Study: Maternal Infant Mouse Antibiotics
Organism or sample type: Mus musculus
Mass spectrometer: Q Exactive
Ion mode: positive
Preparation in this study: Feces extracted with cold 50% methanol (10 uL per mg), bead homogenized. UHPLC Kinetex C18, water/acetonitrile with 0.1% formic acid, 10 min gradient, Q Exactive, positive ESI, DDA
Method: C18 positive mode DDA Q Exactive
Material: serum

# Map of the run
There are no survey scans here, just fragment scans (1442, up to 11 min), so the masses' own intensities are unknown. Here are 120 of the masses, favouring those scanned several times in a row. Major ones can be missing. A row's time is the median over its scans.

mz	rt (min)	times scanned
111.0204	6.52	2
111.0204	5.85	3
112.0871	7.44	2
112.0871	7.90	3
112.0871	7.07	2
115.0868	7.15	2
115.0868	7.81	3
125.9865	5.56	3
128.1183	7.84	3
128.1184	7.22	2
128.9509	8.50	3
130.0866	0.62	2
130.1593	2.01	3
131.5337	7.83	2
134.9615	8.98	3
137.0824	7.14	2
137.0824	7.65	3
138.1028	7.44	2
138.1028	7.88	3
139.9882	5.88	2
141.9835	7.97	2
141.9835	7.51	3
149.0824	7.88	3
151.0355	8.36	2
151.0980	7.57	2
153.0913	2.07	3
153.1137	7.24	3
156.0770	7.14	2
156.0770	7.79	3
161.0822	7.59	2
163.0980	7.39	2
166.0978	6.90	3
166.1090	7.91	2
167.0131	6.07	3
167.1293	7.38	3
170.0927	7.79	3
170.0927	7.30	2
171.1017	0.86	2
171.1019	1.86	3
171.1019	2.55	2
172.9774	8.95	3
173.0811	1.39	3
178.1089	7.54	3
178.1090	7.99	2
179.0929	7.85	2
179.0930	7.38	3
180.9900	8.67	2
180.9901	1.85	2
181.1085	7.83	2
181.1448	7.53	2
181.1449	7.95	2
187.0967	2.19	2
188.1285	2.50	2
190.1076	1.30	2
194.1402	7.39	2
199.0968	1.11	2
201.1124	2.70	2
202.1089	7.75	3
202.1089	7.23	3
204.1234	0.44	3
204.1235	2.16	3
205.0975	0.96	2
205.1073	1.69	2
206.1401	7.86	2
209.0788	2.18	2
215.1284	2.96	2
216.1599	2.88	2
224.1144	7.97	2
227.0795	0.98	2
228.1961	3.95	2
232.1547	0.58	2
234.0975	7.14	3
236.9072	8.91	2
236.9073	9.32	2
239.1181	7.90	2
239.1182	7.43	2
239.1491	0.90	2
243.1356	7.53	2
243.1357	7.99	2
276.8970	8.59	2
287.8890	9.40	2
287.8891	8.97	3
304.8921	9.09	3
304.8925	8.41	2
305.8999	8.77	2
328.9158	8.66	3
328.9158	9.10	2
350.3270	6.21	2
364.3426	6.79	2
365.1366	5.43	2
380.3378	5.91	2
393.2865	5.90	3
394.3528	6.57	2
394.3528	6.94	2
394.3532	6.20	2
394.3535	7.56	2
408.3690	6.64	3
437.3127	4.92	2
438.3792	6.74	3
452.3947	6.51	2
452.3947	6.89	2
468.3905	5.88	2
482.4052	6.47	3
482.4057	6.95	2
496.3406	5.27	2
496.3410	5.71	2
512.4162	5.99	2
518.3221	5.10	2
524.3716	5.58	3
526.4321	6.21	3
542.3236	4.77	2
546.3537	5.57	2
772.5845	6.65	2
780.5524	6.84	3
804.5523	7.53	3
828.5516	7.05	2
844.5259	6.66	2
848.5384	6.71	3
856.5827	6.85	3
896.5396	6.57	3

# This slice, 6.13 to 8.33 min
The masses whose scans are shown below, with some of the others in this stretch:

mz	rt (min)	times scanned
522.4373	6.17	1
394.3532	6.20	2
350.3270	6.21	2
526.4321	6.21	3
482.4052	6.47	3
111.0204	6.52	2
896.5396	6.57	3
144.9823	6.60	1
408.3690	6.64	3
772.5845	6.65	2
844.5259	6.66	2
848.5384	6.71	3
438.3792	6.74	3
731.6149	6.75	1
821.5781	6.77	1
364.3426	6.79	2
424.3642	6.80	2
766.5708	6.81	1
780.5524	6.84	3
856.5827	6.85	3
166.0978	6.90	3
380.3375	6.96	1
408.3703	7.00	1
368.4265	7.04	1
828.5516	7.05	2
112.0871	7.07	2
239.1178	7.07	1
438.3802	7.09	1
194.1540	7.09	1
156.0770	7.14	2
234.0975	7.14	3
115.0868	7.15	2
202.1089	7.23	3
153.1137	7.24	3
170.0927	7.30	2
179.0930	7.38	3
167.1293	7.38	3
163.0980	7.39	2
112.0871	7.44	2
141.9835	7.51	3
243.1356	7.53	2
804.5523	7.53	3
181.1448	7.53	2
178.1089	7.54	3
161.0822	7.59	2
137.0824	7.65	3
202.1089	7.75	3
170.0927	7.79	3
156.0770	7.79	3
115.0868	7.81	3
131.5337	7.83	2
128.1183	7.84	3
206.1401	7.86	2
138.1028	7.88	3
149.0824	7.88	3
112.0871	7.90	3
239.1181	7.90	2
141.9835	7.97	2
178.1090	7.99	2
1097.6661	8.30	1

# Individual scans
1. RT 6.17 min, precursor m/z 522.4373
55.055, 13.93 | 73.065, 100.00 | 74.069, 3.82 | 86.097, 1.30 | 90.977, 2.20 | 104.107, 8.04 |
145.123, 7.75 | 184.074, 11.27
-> Candidate ion formulas, none certain: C28H60NO7+, score 0.79. Under C28H60NO7+: assigned ions: 145.123 C8H17O2+, 73.065 C4H9O+, 55.055 C4H7+. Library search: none.

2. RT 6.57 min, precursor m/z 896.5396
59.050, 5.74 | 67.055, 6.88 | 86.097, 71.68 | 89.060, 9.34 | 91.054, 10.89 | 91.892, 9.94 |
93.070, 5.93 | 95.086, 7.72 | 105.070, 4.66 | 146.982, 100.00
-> Low-mass fragments fit 95.086 C7H11+, 93.070 C7H9+, 91.054 C7H7+, 89.060 C4H9O2+, 86.097 C5H12N+, 67.055 C5H7+. Commonly read as 86.097 (leucine or isoleucine immonium), though other structures fit. Formula: undetermined. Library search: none.

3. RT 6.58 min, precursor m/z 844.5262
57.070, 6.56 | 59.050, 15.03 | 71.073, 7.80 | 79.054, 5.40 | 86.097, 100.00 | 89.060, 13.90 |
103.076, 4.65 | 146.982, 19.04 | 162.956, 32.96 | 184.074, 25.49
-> Tentatively the lipid PC 38:6 (C46H80NO8P, [M+K]+). This ion alone may not settle the call. (p = 0.57).
Peaks: 57.070: C4H9+; 59.050: C3H7O+; 79.054: C6H7+; 86.097: C5H12N+; 103.076: C5H11O2+; 162.956: C2H5KO4P+

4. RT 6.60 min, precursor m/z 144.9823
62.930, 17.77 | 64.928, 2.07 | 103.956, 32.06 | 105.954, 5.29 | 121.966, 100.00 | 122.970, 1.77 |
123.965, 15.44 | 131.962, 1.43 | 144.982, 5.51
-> Reads as inorganic or metal-containing ion. (p = 0.80)

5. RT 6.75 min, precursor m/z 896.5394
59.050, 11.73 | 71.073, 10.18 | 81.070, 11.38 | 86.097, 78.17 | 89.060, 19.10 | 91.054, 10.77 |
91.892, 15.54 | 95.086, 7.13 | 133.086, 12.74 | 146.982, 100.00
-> Low-mass fragments fit 133.086 C6H13O3+, 95.086 C7H11+, 91.054 C7H7+, 89.060 C4H9O2+, 86.097 C5H12N+, 81.070 C6H9+, 59.050 C3H7O+. Commonly read as 89.060 (polyethylene glycol unit), 86.097 (leucine or isoleucine immonium), though other structures fit. Formula: undetermined. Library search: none.

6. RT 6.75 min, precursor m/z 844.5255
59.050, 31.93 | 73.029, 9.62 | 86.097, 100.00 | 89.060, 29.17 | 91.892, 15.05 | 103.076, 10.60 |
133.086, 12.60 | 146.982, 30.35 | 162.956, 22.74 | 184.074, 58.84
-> Low-mass fragments fit 133.086 C6H13O3+, 103.076 C5H11O2+, 89.060 C4H9O2+, 86.097 C5H12N+, 73.029 C3H5O2+, 59.050 C3H7O+. Commonly read as 89.060 (polyethylene glycol unit), though other structures fit. Formula: undetermined. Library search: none.

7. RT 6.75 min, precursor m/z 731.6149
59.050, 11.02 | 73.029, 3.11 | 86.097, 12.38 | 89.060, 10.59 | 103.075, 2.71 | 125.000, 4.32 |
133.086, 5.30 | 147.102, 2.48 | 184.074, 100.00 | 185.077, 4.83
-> Low-mass fragments fit 133.086 C6H13O3+, 89.060 C4H9O2+, 86.097 C5H12N+, 59.050 C3H7O+. Formula: undetermined. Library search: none.

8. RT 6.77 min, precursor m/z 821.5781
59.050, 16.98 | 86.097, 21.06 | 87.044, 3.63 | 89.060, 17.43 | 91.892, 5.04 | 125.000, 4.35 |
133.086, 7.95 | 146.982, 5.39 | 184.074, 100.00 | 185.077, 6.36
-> Low-mass fragments fit 133.086 C6H13O3+, 89.060 C4H9O2+, 86.097 C5H12N+, 59.050 C3H7O+. Commonly read as 89.060 (polyethylene glycol unit), though other structures fit. Formula: undetermined. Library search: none.

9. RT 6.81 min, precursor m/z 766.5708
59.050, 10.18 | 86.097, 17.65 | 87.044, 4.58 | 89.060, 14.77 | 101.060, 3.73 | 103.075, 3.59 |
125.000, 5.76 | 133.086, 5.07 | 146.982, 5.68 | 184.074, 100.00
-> Low-mass fragments fit 133.086 C6H13O3+, 89.060 C4H9O2+, 86.097 C5H12N+, 59.050 C3H7O+. Formula: undetermined. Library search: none.

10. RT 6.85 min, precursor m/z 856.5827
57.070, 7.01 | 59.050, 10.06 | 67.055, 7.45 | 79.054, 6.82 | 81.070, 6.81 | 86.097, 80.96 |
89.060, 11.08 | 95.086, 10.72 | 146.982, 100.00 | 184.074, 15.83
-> Likely the lipid PC 40:6 (C48H84NO8P, [M+Na]+). (p = 0.90).
Peaks: 57.070: C4H9+; 59.050: C3H7O+; 67.055: C5H7+; 79.054: C6H7+; 81.070: C6H9+; 86.097: C5H12N+; 95.086: C7H11+; 146.982: C2H5NaO4P+

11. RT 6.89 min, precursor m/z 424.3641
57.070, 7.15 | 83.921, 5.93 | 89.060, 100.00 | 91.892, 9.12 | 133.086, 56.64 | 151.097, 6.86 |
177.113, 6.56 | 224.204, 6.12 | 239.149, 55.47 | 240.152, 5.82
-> Likely Laureth-5, CCCCCCCCCCCCOCCOCCOCCOCCOCCO or a close isomer (C22H46O6, [M+NH4]+). (p = 0.75). Likely class: Organooxygen compounds.
Peaks: 57.070: C4H9+; 151.097: C6H15O4+; 239.149: C10H23O6+
Structure candidates for C22H46O6 [M+NH4]+, most likely first: Laureth-5, CCCCCCCCCCCCOCCOCCOCCOCCOCCO 47%; CCCCCCCCCCC(C)OCCOCCOCCOCCOCCO 17%; CCCCCCCCCC(CC)OCCOCCOCCOCCOCCO 9%; CCCCCCCC(CCCC)OCCOCCOCCOCCOCCO 4%; not listed 23%

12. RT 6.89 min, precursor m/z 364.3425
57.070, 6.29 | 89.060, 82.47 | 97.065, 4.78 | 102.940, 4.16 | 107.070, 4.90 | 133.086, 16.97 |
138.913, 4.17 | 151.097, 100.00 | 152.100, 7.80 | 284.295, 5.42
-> [M+NH4]+ of C20H42O4; a weak lead is 2-[2-(2-tetradecoxyethoxy)ethoxy]ethanol, CCCCCCCCCCCCCCOCCOCCOCCO or something close to it. (p = 0.50). Likely class: Organooxygen compounds.
Peaks: 57.070: C4H9+; 97.065: C6H9O+; 107.070: C4H11O3+; 151.097: C6H15O4+; 284.295: C18H38NO+

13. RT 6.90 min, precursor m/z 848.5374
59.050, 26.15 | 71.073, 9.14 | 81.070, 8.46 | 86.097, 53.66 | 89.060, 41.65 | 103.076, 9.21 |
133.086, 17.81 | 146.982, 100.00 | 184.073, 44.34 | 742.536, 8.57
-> Low-mass fragments fit 133.086 C6H13O3+, 103.076 C5H11O2+, 89.060 C4H9O2+, 86.097 C5H12N+, 81.070 C6H9+, 59.050 C3H7O+. Commonly read as 133.086 (polyethylene glycol unit), 89.060 (polyethylene glycol unit), though other structures fit. Formula: undetermined. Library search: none.

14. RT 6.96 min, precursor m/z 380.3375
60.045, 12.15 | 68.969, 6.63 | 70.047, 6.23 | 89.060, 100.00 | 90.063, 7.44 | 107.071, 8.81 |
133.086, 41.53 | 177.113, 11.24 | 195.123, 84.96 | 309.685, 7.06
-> [M+NH4]+ of C20H42O5; a weak lead is 3,6,9,12-Tetraoxatetracosan-1-ol, CCCCCCCCCCCCOCCOCCOCCOCCO or something close to it. (p = 0.68). Likely class: Organooxygen compounds.
Peaks: 107.071: C4H11O3+; 195.123: C8H19O5+

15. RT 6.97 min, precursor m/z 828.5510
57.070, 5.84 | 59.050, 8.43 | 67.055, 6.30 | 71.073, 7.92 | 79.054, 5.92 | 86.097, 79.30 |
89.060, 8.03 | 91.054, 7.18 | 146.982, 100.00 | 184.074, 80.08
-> Likely the lipid PC 38:6 (C46H80NO8P, [M+Na]+). (p = 0.80).
Peaks: 57.070: C4H9+; 59.050: C3H7O+; 67.055: C5H7+; 79.054: C6H7+; 86.097: C5H12N+; 91.054: C7H7+; 146.982: C2H5NaO4P+

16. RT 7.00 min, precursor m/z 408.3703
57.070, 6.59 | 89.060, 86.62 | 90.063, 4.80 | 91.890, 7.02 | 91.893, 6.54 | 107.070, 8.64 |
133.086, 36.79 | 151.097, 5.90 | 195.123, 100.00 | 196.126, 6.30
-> [M+NH4]+ of C22H46O5; a weak lead is 2-[2-[2-(2-tetradecoxyethoxy)ethoxy]ethoxy]ethanol, CCCCCCCCCCCCCCOCCOCCOCCOCCO or something close to it. (p = 0.62). Likely class: Organooxygen compounds.
Peaks: 57.070: C4H9+; 107.070: C4H11O3+; 151.097: C6H15O4+; 195.123: C8H19O5+

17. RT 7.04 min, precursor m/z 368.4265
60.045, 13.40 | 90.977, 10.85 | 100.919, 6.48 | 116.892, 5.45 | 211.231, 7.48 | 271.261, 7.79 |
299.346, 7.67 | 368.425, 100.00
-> Tentative composition C25H54N+. This scan alone may not settle the call.

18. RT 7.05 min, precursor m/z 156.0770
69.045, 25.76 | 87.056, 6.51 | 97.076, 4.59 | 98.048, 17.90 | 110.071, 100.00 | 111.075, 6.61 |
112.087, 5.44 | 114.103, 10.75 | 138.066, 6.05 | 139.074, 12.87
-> Likely histidine, NC(Cc1c[nH]cn1)C(=O)O (C6H9N3O2, [M+H]+). (p = 0.76).
Peaks: 69.045: C3H5N2+; 87.056: C3H7N2O+; 97.076: C5H9N2+; 110.071: C5H8N3+ histidine immonium; 112.087: C5H10N3+; 138.066: C6H8N3O+; 139.074: C6H9N3O+•
Structure candidates for C6H9N3O2 [M+H]+, most likely first: histidine, NC(Cc1c[nH]cn1)C(=O)O 76%; not listed 24%

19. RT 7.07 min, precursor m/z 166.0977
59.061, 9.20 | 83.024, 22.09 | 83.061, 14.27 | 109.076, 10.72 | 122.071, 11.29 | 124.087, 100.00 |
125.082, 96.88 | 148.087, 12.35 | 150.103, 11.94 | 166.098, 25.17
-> Ion C8H12N3O+, likely [M+H]+ of C8H11N3O; structure open. (p = 0.87).
Peaks: 59.061: C2H7N2+; 83.024: C3H3N2O+; 83.061: C4H7N2+; 109.076: C6H9N2+; 122.071: C6H8N3+; 124.087: C6H10N3+; 148.087: C8H10N3+; 166.098: C8H12N3O+ precursor
Structure candidates for C8H11N3O [M+H]+, most likely first: N-(2,5-dimethylpyrimidin-4-yl)acetamide, CC(=O)Nc1nc(C)ncc1C (in silico) 9%; CC(=O)Nc1cnc(C)nc1C (in silico) 4%; CC(=O)Nc1nc(C)cnc1C (in silico) 4%; not listed 83%

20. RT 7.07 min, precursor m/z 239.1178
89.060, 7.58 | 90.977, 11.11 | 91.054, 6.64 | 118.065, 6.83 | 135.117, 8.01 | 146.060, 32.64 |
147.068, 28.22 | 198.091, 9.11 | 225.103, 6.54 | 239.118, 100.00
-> Ion C15H15N2O+, likely [M+H]+ of C15H14N2O; structure open. This scan alone may not settle the call. (p = 0.77).
Peaks: 91.054: C7H7+; 118.065: C8H8N+; 146.060: C9H8NO+; 147.068: C9H9NO+•; 198.091: C13H12NO+; 225.103: C14H13N2O+; 239.118: C15H15N2O+ precursor

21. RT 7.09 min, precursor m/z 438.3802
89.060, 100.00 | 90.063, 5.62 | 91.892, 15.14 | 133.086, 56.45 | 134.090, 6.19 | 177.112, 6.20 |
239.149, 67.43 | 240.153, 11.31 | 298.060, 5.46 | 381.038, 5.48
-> Ion C23H52NO6+, likely [M+NH4]+ of C23H48O6; structure open. This scan alone may not settle the call. (p = 0.92).
Peaks: 239.149: C10H23O6+

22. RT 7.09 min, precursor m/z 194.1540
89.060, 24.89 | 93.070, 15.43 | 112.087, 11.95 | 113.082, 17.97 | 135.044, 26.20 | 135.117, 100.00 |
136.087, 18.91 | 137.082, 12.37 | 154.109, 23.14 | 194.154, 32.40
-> Composition C12H20NO+; not identified further. This scan alone may not settle the call.

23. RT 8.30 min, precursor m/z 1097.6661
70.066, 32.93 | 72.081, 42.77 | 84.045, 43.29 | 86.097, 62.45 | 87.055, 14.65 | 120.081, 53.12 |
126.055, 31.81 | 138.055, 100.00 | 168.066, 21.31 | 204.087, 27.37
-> Low-mass fragments fit 168.066 C8H10NO3+, 138.055 C7H8NO2+, 126.055 C6H8NO2+, 120.081 C8H10N+, 87.055 C3H7N2O+, 86.097 C5H12N+, 84.045 C4H6NO+, 72.081 C4H10N+, 70.066 C4H8N+. Commonly read as 120.081 (phenylalanine immonium), 86.097 (leucine or isoleucine immonium), 84.045 (glutamate or glutamine fragment), though other structures fit. Formula: undetermined. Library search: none.

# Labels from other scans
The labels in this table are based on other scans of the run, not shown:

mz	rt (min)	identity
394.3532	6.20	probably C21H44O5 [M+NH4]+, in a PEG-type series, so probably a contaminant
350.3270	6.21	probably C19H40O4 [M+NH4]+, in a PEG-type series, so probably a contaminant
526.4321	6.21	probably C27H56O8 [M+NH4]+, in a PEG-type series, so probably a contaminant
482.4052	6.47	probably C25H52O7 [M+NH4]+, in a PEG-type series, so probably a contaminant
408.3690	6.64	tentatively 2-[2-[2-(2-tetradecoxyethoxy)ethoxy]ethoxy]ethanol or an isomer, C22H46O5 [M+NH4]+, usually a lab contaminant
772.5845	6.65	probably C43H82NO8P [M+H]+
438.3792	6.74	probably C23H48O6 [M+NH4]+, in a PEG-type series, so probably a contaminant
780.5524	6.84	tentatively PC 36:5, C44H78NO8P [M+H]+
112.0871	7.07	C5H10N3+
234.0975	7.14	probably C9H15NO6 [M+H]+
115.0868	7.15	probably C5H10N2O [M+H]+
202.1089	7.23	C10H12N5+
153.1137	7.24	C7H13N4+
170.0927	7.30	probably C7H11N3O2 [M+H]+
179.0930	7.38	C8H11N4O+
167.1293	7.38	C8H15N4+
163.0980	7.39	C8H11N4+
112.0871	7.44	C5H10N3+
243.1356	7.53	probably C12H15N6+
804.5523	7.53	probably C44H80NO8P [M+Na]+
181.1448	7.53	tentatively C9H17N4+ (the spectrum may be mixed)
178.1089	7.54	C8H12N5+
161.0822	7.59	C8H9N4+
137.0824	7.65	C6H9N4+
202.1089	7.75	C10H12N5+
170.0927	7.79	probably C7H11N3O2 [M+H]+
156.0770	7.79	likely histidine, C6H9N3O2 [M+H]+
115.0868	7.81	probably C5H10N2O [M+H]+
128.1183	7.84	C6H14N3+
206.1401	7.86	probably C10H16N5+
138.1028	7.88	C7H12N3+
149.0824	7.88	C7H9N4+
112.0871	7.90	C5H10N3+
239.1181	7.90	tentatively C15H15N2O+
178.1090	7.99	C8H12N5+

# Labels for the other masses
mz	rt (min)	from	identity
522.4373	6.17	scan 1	unassigned
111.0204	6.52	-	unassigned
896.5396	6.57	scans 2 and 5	unassigned
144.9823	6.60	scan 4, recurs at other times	probably an inorganic or metal-containing ion (perhaps background, or a peak's tail)
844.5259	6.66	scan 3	tentatively PC 38:6, C46H80NO8P [M+K]+
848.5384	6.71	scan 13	unassigned
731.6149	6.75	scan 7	unassigned
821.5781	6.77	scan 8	unassigned
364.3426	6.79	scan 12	tentatively 2-[2-(2-tetradecoxyethoxy)ethoxy]ethanol or an isomer, C20H42O4 [M+NH4]+, usually a lab contaminant
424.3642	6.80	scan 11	likely Laureth-5 or an isomer, C22H46O6 [M+NH4]+, usually a lab contaminant
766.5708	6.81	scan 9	unassigned
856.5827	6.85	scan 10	likely PC 40:6, C48H84NO8P [M+Na]+
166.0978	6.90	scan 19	probably C8H11N3O [M+H]+
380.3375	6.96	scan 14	tentatively 3,6,9,12-Tetraoxatetracosan-1-ol or an isomer, C20H42O5 [M+NH4]+, usually a lab contaminant
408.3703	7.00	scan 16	tentatively 2-[2-[2-(2-tetradecoxyethoxy)ethoxy]ethoxy]ethanol or an isomer, C22H46O5 [M+NH4]+, usually a lab contaminant
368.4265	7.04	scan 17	tentatively C25H54N+
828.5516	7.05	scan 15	likely PC 38:6, C46H80NO8P [M+Na]+
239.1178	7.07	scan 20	probably C15H14N2O [M+H]+
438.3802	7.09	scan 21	probably C23H48O6 [M+NH4]+, in a PEG-type series, so probably a contaminant
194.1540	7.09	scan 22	probably C12H20NO+
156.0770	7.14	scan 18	likely histidine, C6H9N3O2 [M+H]+
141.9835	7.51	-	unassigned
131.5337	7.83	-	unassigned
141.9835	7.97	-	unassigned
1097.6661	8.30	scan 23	unassigned